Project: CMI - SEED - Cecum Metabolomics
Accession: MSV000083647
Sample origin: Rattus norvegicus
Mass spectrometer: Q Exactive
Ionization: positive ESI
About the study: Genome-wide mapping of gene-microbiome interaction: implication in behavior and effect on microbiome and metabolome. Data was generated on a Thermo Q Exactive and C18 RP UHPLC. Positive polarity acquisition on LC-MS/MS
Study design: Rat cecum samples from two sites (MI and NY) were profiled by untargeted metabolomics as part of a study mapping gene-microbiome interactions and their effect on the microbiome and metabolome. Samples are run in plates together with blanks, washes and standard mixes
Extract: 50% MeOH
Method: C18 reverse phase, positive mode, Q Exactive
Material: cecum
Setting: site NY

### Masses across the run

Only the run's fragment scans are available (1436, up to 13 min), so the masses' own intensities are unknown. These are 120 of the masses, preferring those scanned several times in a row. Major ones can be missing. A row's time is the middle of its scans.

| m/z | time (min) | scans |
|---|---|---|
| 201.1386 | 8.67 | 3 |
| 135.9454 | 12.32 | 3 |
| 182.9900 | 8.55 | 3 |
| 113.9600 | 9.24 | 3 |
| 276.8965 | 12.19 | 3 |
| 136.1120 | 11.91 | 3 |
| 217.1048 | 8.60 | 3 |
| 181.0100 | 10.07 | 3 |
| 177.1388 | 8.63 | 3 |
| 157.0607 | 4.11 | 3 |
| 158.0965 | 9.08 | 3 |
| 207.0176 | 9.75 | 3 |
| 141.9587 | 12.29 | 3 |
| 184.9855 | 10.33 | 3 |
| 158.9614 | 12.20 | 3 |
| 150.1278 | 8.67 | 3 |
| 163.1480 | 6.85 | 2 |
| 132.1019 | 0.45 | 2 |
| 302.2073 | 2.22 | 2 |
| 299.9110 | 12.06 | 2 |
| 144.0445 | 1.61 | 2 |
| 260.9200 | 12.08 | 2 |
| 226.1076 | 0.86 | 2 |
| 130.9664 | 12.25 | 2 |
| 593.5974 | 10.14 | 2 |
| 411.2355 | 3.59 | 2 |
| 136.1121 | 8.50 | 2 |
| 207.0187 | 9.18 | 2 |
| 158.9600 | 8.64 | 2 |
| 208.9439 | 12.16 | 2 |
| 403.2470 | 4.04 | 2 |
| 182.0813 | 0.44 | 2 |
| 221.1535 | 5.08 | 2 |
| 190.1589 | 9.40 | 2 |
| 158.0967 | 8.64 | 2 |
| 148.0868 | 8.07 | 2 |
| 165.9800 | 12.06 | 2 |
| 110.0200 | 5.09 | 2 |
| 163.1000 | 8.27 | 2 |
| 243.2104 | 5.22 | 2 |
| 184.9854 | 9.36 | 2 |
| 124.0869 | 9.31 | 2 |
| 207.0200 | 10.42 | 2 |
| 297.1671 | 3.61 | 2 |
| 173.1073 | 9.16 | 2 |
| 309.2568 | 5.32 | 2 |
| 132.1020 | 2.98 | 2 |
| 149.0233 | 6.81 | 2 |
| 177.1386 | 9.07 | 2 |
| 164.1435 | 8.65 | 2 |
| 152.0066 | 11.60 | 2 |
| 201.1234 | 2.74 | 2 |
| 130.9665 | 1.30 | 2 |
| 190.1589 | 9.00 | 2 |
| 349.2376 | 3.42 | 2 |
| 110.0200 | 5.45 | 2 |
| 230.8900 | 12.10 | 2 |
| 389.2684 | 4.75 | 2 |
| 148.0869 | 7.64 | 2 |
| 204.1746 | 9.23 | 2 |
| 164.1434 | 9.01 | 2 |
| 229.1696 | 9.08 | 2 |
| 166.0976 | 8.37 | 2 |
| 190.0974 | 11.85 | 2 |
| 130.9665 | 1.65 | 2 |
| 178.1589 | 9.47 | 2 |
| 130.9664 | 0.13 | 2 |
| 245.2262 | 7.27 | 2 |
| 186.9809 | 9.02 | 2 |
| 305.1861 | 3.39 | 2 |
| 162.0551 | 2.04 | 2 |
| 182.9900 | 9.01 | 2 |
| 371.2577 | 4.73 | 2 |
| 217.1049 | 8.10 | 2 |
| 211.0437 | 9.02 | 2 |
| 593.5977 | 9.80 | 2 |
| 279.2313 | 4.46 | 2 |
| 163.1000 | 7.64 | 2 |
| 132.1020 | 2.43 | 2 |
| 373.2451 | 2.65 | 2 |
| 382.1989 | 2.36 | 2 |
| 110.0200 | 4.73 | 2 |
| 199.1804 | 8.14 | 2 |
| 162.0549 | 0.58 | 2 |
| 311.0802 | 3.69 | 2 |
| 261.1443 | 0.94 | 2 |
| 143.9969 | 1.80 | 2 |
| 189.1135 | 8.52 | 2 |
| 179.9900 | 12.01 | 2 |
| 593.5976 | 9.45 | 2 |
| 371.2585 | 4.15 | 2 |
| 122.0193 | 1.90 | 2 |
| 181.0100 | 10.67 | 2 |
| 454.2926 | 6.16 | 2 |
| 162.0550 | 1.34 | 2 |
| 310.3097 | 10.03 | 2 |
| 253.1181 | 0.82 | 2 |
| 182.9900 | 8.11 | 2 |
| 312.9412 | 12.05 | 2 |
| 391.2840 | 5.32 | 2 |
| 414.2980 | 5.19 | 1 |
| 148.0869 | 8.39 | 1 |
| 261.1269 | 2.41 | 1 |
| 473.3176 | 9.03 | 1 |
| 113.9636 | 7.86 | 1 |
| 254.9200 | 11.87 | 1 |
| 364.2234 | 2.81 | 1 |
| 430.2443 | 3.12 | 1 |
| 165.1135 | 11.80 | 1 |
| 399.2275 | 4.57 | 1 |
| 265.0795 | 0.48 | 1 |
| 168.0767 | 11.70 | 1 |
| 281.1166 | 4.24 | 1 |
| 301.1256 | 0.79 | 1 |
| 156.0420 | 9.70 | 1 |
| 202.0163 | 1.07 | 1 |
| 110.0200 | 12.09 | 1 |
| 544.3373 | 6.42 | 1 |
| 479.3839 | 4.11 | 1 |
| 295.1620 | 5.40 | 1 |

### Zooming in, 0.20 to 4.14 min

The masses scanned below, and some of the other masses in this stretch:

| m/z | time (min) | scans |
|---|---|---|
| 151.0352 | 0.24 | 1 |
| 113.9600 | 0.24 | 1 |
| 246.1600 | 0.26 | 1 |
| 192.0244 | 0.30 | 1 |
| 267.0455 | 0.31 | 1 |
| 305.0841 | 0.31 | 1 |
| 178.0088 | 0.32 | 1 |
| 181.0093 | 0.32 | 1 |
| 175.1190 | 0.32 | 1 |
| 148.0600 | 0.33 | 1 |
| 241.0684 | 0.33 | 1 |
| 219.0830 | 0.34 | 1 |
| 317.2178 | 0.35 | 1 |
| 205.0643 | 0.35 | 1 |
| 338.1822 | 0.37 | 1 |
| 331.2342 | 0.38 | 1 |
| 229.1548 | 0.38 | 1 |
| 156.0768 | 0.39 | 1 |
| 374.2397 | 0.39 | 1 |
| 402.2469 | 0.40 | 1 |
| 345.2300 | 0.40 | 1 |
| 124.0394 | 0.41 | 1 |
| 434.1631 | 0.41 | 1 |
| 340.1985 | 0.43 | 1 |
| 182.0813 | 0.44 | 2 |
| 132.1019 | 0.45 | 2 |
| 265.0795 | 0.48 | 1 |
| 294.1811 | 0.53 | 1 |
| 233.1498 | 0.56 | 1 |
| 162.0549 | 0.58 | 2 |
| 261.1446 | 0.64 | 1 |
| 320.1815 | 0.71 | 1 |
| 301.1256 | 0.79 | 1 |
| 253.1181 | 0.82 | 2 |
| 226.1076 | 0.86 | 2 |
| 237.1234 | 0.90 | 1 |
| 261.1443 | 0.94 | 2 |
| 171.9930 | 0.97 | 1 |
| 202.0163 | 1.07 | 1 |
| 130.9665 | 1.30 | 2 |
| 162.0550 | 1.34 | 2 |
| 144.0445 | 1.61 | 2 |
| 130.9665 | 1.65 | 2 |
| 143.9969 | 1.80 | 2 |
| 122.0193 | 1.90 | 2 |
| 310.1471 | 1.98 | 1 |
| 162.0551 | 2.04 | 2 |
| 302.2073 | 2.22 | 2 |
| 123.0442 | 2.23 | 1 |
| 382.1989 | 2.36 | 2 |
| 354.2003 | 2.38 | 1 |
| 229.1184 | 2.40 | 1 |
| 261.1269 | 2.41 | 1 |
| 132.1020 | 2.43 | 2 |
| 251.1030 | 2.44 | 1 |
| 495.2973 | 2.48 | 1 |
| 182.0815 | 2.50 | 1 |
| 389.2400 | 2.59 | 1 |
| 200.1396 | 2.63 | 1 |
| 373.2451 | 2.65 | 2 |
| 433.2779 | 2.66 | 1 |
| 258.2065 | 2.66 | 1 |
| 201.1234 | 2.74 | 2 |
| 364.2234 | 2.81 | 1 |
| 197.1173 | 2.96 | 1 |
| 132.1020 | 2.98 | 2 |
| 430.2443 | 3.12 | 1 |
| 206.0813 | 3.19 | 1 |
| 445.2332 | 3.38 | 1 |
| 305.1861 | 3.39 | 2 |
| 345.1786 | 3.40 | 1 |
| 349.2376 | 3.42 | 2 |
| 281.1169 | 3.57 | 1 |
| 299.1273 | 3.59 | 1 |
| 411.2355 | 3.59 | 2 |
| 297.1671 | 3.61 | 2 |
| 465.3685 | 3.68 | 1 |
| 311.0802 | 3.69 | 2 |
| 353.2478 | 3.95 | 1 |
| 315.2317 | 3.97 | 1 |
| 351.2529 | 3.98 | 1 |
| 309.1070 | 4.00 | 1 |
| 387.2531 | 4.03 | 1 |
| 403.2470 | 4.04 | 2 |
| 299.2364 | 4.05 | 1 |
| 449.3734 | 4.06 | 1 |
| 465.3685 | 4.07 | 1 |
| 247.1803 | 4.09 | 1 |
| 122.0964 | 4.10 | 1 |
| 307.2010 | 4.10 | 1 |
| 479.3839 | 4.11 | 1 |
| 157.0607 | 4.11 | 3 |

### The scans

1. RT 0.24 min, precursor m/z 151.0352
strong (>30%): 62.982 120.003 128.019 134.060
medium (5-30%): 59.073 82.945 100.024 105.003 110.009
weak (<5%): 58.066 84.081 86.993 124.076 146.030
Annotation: Probably not a sample metabolite as such: magnesium adduct ion, MgC5H7N2O2+.

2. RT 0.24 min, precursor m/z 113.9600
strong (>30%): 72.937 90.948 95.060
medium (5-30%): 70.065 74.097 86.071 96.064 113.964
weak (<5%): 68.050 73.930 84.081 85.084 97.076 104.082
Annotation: Reads as inorganic or metal-containing ion. This scan alone may not settle the call.

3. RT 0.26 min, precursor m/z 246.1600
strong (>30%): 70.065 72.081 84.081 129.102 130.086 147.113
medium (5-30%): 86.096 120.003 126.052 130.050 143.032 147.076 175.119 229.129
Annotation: Fragments with one fitting formula: 86.096 C5H12N+, 84.081 C5H10N+, 72.081 C4H10N+, 70.065 C4H8N+. Commonly read as 86.096 (leucine or isoleucine immonium), 84.081 (lysine or pipecolate immonium), 70.065 (proline immonium), though other structures fit.

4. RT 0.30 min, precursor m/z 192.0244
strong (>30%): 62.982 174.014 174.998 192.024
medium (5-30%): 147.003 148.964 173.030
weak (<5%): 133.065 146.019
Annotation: Mass differences fit NH3 to 174.998, H2O to 174.014, CH3NO to 147.003, C5H7NO3 to 62.982.

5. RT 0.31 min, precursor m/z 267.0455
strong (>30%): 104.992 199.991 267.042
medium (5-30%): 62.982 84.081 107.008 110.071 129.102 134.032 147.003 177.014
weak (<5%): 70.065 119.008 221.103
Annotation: Candidate ion formulas, none certain: C7H11N2O9+ 0.63. The first would be C7H10N2O9 as [M+H]+. Mass differences fit C6H10O5 to 104.992.

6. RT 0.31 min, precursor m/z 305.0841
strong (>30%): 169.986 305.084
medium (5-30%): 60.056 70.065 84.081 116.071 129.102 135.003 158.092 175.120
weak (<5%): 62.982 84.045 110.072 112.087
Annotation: Fragments with one fitting formula: 158.092 C6H12N3O2+, 116.071 C5H10NO2+, 84.081 C5H10N+, 84.045 C4H6NO+, 70.065 C4H8N+. Commonly read as 84.081 (lysine or pipecolate immonium), 70.065 (proline immonium), though other structures fit.

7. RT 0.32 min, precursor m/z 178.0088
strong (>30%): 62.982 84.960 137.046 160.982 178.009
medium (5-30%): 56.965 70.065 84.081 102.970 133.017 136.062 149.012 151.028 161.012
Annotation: Mass differences fit NH3 to 160.982.

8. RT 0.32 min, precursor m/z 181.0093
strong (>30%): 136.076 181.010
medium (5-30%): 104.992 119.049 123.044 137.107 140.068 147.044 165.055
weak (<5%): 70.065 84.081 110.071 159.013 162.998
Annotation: No annotation.

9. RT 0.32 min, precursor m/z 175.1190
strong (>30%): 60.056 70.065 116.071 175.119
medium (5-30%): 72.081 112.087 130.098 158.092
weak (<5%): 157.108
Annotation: Arginine, C6H14N4O2, [M+H]+, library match (level 2). SMILES N=C(N)NCCCC(N)C(=O)O. Belongs to Carboxylic acids and derivatives.

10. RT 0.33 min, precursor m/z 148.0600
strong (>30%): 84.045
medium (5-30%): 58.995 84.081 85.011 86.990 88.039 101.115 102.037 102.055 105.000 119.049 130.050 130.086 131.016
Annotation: glutamic acid, NC(CCC(=O)O)C(=O)O; C5H9NO4, [M+H]+. No standard was run. Class: Carboxylic acids and derivatives.
Structure candidates for C5H9NO4 [M+H]+, most likely first: glutamic acid, NC(CCC(=O)O)C(=O)O (0.91) | other (0.09)

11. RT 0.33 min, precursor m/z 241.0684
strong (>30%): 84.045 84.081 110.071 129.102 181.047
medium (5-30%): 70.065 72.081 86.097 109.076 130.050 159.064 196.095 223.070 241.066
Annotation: Mass differences fit C2H4O2 to 181.047. Fragments with one fitting formula: 130.050 C5H8NO3+, 110.071 C5H8N3+, 109.076 C6H9N2+, 84.045 C4H6NO+, 70.065 C4H8N+. Commonly read as 110.071 (histidine immonium), 84.045 (glutamate or glutamine fragment), 70.065 (proline immonium), though other structures fit.

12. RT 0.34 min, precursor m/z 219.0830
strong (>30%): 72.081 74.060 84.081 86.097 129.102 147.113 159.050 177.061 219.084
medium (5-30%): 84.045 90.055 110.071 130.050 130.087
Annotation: Elutes with scan 9, and the two masses fit one molecule, C6H14N4O2, as [M+H]+ there and [M+2Na-H]+ here. From this scan alone: Unassigned.

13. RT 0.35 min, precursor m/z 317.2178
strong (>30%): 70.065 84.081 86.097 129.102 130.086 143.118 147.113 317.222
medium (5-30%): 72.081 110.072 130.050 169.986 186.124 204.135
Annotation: Ion C14H29N4O4+, likely [M+H]+ of C14H28N4O4; structure open. Class: Polypeptides.
Structure candidates for C14H28N4O4 [M+H]+, most likely first: leucylglycyllysine, CC(C)CC(N)C(=O)NCC(=O)NC(CCCCN)C(=O)O (0.15) | isoleucylglycyllysine, CCC(C)C(N)C(=O)NCC(=O)NC(CCCCN)C(=O)O (0.06) | other (0.79)

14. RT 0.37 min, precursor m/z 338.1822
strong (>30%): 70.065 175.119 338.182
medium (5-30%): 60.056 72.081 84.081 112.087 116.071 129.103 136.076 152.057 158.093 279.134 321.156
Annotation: [M+H]+ of C15H23N5O4; a weak lead is Arginyltyrosine, N=C(N)NCCCC(N)C(=O)NC(Cc1ccc(O)cc1)C(=O)O or something close to it. Class: Carboxylic acids and derivatives.
Structure candidates for C15H23N5O4 [M+H]+, most likely first: Arginyltyrosine, N=C(N)NCCCC(N)C(=O)NC(Cc1ccc(O)cc1)C(=O)O (0.25) | Kyotorphin, N=C(N)NCCCC(NC(=O)C(N)Cc1ccc(O)cc1)C(=O)O (0.10) | other (0.65)

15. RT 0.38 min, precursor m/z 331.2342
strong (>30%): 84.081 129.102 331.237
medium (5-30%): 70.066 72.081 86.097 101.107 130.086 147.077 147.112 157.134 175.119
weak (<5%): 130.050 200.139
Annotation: [M+H]+ of C15H30N4O4; a weak lead is Lys-Ala-Leu, CC(C)CC(NC(=O)C(C)NC(=O)C(N)CCCCN)C(=O)O or something close to it. Class: Polypeptides.

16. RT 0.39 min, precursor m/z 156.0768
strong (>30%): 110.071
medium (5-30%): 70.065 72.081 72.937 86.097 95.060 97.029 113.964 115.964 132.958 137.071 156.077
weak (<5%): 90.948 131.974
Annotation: [M+H]+ of C6H9N3O2, probably histidine, NC(Cc1c[nH]cn1)C(=O)O. Class: Carboxylic acids and derivatives.
Structure candidates for C6H9N3O2 [M+H]+, most likely first: histidine, NC(Cc1c[nH]cn1)C(=O)O (0.86) | other (0.14)

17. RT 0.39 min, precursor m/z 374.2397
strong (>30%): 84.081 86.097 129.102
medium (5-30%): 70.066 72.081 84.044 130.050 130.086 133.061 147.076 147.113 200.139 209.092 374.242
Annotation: [M+H]+ of C16H31N5O5; a weak lead is asparagylleucyllysine, CC(C)CC(NC(=O)C(N)CC(N)=O)C(=O)NC(CCCCN)C(=O)O or something close to it. Class: Polypeptides.
Structure candidates for C16H31N5O5 [M+H]+, most likely first: asparagylleucyllysine, CC(C)CC(NC(=O)C(N)CC(N)=O)C(=O)NC(CCCCN)C(=O)O (0.20) | asparagylisoleucyllysine, CCC(C)C(NC(=O)C(N)CC(N)=O)C(=O)NC(CCCCN)C(=O)O (0.07) | other (0.73)

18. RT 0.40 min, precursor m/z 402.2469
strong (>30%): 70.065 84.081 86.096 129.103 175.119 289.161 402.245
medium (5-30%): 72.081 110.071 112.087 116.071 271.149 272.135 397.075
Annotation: Ion formula probably C16H32N7O5+.

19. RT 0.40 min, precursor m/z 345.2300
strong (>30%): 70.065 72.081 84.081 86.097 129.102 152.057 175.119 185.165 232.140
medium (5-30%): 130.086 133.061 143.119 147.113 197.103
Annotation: Fragments with one fitting formula: 129.102 C6H13N2O+, 86.097 C5H12N+, 84.081 C5H10N+, 72.081 C4H10N+, 70.065 C4H8N+. Commonly read as 86.097 (leucine or isoleucine immonium), 84.081 (lysine or pipecolate immonium), 70.065 (proline immonium), though other structures fit.

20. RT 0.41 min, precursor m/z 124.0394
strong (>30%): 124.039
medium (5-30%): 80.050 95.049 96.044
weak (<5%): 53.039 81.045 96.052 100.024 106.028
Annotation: Composition C6H6NO2+; not identified further.

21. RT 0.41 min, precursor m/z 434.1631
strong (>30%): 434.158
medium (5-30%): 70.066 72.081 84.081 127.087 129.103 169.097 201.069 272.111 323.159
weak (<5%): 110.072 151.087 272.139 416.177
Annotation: Mass differences fit C6H10O5 to 272.111. Fragments with one fitting formula: 169.097 C8H13N2O2+, 129.103 C6H13N2O+, 127.087 C6H11N2O+, 84.081 C5H10N+, 72.081 C4H10N+. Commonly read as 84.081 (lysine or pipecolate immonium), though other structures fit.

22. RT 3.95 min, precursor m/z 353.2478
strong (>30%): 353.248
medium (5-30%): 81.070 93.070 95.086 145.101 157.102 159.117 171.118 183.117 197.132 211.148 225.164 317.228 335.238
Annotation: Composition C24H33O2+; not identified further. Class: Steroids and steroid derivatives.

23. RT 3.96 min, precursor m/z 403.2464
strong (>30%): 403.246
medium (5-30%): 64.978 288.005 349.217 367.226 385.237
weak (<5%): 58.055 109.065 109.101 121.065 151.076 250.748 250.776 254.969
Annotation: Composition C24H35O5+; not identified further. Class: Steroids and steroid derivatives.
Structure candidates for C24H34O5 [M+H]+, most likely first: Dehydrocholic acid, CC(CCC(=O)O)C1CCC2C3C(=O)CC4CC(=O)CCC4(C)C3CC(=O)C12C (0.09) | Bufogenin B, CC12CCC(O)CC1CCC1C2CCC2(C)C(c3ccc(=O)oc3)C(O)CC12O (0.06) | 3,12,15-Trioxo-5beta-cholan-24-oic Acid, CC(CCC(=O)O)C1CC(=O)C2C3CCC4CC(=O)CCC4(C)C3CC(=O)C12C (0.05) | other (0.80)

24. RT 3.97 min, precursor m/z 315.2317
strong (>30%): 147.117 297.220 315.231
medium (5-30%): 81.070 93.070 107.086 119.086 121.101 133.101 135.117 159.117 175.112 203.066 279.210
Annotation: Composition C21H31O2+; not identified further. Class: Steroids and steroid derivatives.

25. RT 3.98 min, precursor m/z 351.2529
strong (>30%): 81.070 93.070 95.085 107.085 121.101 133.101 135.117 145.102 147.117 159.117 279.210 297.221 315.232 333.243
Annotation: Ion C21H35O4+, likely [M+H]+ of C21H34O4; structure open. Class: Steroids and steroid derivatives.
Structure candidates for C21H34O4 [M+H]+, most likely first: 3alpha,20alpha,21-Trihydroxy-5beta-pregnane-11-one, CC12CC(=O)C3C(CCC4CC(O)CCC43C)C1CCC2C(O)CO (0.30) | Pregnanetriolone, CC(O)C1(O)CCC2C3CCC4CC(O)CCC4(C)C3C(=O)CC21C (0.07) | other (0.63)

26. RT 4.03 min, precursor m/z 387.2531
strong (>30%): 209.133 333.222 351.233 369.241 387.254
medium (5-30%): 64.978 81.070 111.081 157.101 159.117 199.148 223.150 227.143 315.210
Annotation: Composition C24H35O4+; not identified further. Class: Steroids and steroid derivatives.

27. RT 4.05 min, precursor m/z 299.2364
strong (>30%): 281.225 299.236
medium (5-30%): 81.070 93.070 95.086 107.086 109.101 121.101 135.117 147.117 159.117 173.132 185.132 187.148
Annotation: Composition C21H31O+; not identified further. Class: Steroids and steroid derivatives.

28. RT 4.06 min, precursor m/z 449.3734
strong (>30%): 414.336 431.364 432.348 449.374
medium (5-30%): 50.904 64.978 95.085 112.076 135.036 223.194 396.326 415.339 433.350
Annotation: Ion C27H49N2O3+, likely [M+H]+ of C27H48N2O3; structure open. Class: Steroids and steroid derivatives.
Structure candidates for C27H48N2O3 [M+H]+, most likely first: CC(CCC(=O)NCCCN)C1CCC2C3CC(O)C4CC(O)CCC4(C)C3CCC12C (in silico) (0.11) | CC(CCC(=O)NCCCN)C1CCC2C3CCC4CC(O)CCC4(C)C3CC(O)C12C (in silico) (0.09) | other (0.80)

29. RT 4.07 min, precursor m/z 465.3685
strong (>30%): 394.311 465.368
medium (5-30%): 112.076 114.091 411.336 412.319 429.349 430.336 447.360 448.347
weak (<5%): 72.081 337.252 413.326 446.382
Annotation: 1,3-diaminopropane-CA, CC(CCC(=O)NCCCN)C1CCC2C3C(O)CC4CC(O)CCC4(C)C3CC(O)C12C or a close isomer (C27H48N2O4, [M+H]+). Class: Steroids and steroid derivatives.
Structure candidates for C27H48N2O4 [M+H]+, most likely first: 1,3-diaminopropane-CA, CC(CCC(=O)NCCCN)C1CCC2C3C(O)CC4CC(O)CCC4(C)C3CC(O)C12C (0.35) | CC(CCC(=O)NCCCN)C1CCC2C3C(O)C(O)C4CC(O)CCC4(C)C3CCC12C (in silico) (0.03) | other (0.62)

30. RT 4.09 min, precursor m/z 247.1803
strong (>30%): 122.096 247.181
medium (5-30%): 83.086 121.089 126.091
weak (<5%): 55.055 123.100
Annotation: Composition C15H23N2O+; not identified further.

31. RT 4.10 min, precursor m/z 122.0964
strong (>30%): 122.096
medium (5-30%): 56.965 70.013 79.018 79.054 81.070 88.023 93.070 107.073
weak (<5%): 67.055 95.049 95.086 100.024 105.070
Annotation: Composition C8H12N+; not identified further.

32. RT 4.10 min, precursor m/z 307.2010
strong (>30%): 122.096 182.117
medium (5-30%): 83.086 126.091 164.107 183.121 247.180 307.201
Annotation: Ion formula probably C17H27N2O3+.

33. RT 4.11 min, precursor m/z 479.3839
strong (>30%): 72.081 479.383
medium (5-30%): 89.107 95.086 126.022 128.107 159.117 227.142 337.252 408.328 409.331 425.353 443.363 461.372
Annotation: Likely Putrescine-CA, CC(CCC(=O)NCCCCN)C1CCC2C3C(O)CC4CC(O)CCC4(C)C3CC(O)C12C or a close isomer (C28H50N2O4, [M+H]+). Class: Steroids and steroid derivatives.
Structure candidates for C28H50N2O4 [M+H]+, most likely first: Putrescine-CA, CC(CCC(=O)NCCCCN)C1CCC2C3C(O)CC4CC(O)CCC4(C)C3CC(O)C12C (0.23) | CC(CCC(=O)NCCCCN)C1C(O)CC2C3C(O)CC4CC(O)CCC4(C)C3CCC21C (in silico) (0.06) | other (0.71)

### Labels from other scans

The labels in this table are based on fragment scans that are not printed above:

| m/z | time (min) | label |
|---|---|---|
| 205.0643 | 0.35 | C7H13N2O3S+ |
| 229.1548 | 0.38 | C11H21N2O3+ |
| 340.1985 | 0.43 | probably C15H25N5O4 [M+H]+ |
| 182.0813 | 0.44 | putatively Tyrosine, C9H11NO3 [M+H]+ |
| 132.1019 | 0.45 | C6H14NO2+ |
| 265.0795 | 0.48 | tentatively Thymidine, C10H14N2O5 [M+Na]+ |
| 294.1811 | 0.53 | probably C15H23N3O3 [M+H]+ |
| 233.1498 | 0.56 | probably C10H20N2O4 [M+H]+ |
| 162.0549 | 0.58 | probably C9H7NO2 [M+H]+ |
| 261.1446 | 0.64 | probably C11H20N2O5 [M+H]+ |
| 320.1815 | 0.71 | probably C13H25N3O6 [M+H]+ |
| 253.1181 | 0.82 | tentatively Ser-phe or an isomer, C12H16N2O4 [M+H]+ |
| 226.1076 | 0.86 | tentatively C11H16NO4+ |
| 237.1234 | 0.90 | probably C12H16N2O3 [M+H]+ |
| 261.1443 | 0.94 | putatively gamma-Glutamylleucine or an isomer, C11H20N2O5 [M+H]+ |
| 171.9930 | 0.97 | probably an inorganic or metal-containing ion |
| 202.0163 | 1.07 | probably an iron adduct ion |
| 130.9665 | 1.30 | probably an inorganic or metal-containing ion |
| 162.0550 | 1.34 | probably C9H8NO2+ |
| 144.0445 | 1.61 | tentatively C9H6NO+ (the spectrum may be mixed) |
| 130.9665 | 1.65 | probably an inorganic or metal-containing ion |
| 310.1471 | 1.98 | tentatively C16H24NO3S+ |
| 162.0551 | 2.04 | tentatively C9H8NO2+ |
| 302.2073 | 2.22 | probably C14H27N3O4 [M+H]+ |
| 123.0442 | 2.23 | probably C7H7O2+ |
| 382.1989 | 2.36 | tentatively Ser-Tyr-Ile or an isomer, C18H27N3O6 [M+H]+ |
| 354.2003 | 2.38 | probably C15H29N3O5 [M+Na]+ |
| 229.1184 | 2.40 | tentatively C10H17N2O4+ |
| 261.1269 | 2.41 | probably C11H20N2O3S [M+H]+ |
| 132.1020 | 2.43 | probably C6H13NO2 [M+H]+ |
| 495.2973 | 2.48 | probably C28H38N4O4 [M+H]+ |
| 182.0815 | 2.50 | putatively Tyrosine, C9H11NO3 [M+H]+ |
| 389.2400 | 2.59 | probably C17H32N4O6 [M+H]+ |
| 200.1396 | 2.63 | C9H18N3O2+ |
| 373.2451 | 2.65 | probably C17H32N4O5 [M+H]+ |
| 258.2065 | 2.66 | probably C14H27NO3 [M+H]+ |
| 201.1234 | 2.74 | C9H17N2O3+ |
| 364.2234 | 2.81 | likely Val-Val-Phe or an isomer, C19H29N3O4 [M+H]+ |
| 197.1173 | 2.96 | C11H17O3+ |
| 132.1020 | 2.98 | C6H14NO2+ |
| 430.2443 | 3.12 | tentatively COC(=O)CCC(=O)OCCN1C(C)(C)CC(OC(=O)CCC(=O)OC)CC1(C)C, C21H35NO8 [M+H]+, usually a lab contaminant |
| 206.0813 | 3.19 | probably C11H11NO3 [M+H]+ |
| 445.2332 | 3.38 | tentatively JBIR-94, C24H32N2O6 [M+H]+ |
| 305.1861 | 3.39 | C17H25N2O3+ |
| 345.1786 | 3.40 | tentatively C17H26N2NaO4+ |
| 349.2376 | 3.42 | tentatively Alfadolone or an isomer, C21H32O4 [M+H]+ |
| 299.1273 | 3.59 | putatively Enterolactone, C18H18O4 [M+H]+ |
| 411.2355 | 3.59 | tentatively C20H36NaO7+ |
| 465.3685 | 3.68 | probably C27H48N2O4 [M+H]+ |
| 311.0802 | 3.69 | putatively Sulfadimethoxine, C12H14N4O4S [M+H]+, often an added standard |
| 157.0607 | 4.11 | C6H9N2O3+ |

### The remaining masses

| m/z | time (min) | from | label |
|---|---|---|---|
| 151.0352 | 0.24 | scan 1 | probably a magnesium adduct ion |
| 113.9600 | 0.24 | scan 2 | probably an inorganic or metal-containing ion |
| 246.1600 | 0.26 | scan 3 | unknown |
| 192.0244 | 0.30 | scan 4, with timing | probably [M+2Na-H]+ of the molecule that gives 148.0600 (glutamic acid) |
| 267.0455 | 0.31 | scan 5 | unknown |
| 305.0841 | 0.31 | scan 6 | unknown |
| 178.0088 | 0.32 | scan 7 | unknown |
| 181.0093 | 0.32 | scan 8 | unknown |
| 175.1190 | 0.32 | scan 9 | putatively Arginine, C6H14N4O2 [M+H]+ |
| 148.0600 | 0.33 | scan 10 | glutamic acid, C5H9NO4 [M+H]+ |
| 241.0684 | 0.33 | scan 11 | unknown |
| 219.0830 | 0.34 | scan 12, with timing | probably [M+2Na-H]+ of the molecule that gives 175.1190 (putatively Arginine) |
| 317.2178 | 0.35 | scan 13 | probably C14H28N4O4 [M+H]+ |
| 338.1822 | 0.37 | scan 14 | tentatively Arginyltyrosine or an isomer, C15H23N5O4 [M+H]+ |
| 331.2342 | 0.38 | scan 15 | tentatively Lys-Ala-Leu or an isomer, C15H30N4O4 [M+H]+ |
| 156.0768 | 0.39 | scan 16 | likely histidine, C6H9N3O2 [M+H]+ |
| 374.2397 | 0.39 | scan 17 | tentatively asparagylleucyllysine or an isomer, C16H31N5O5 [M+H]+ |
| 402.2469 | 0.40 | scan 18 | tentatively C16H32N7O5+ |
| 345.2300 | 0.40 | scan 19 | unknown |
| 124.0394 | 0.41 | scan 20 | probably C6H6NO2+ |
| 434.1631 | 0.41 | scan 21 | unknown |
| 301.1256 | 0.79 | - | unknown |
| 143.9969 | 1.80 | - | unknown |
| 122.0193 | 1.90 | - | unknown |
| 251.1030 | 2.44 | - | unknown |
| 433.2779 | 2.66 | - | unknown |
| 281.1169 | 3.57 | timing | probably [M+H-H2O]+ of the molecule that gives 299.1273 (putatively Enterolactone) |
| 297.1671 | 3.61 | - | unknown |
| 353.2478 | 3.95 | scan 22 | C24H33O2+ |
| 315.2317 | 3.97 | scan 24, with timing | probably [M+H-2H2O]+ of the molecule that gives 351.2529 (C21H34O4) |
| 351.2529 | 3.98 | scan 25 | probably C21H34O4 [M+H]+ |
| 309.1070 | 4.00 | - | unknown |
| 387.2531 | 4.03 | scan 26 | C24H35O4+ |
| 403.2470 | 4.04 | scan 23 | C24H35O5+ |
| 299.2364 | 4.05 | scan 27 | C21H31O+ |
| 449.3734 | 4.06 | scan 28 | probably C27H48N2O3 [M+H]+ |
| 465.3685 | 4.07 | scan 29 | 1,3-diaminopropane-CA or an isomer, C27H48N2O4 [M+H]+ |
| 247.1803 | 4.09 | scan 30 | C15H23N2O+ |
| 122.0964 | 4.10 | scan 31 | probably C8H12N+ |
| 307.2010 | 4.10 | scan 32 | tentatively C17H27N2O3+ |
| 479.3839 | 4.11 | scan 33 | likely Putrescine-CA or an isomer, C28H50N2O4 [M+H]+ |

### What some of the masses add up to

- At 0.32 min, 2 masses probably come from one molecule, putatively Arginine (C6H14N4O2): 175.1190 [M+H]+ and 219.0830 [M+2Na-H]+.
- At 0.33 min, 2 masses probably come from one molecule, glutamic acid (C5H9NO4): 148.0600 [M+H]+ and 192.0244 [M+2Na-H]+.
- At 3.59 min, 2 masses probably come from one molecule, putatively Enterolactone (C18H18O4): 299.1273 [M+H]+ and 281.1169 [M+H-H2O]+.
- At 3.98 min, 2 masses probably come from one molecule, C21H34O4: 351.2529 [M+H]+ and 315.2317 [M+H-2H2O]+.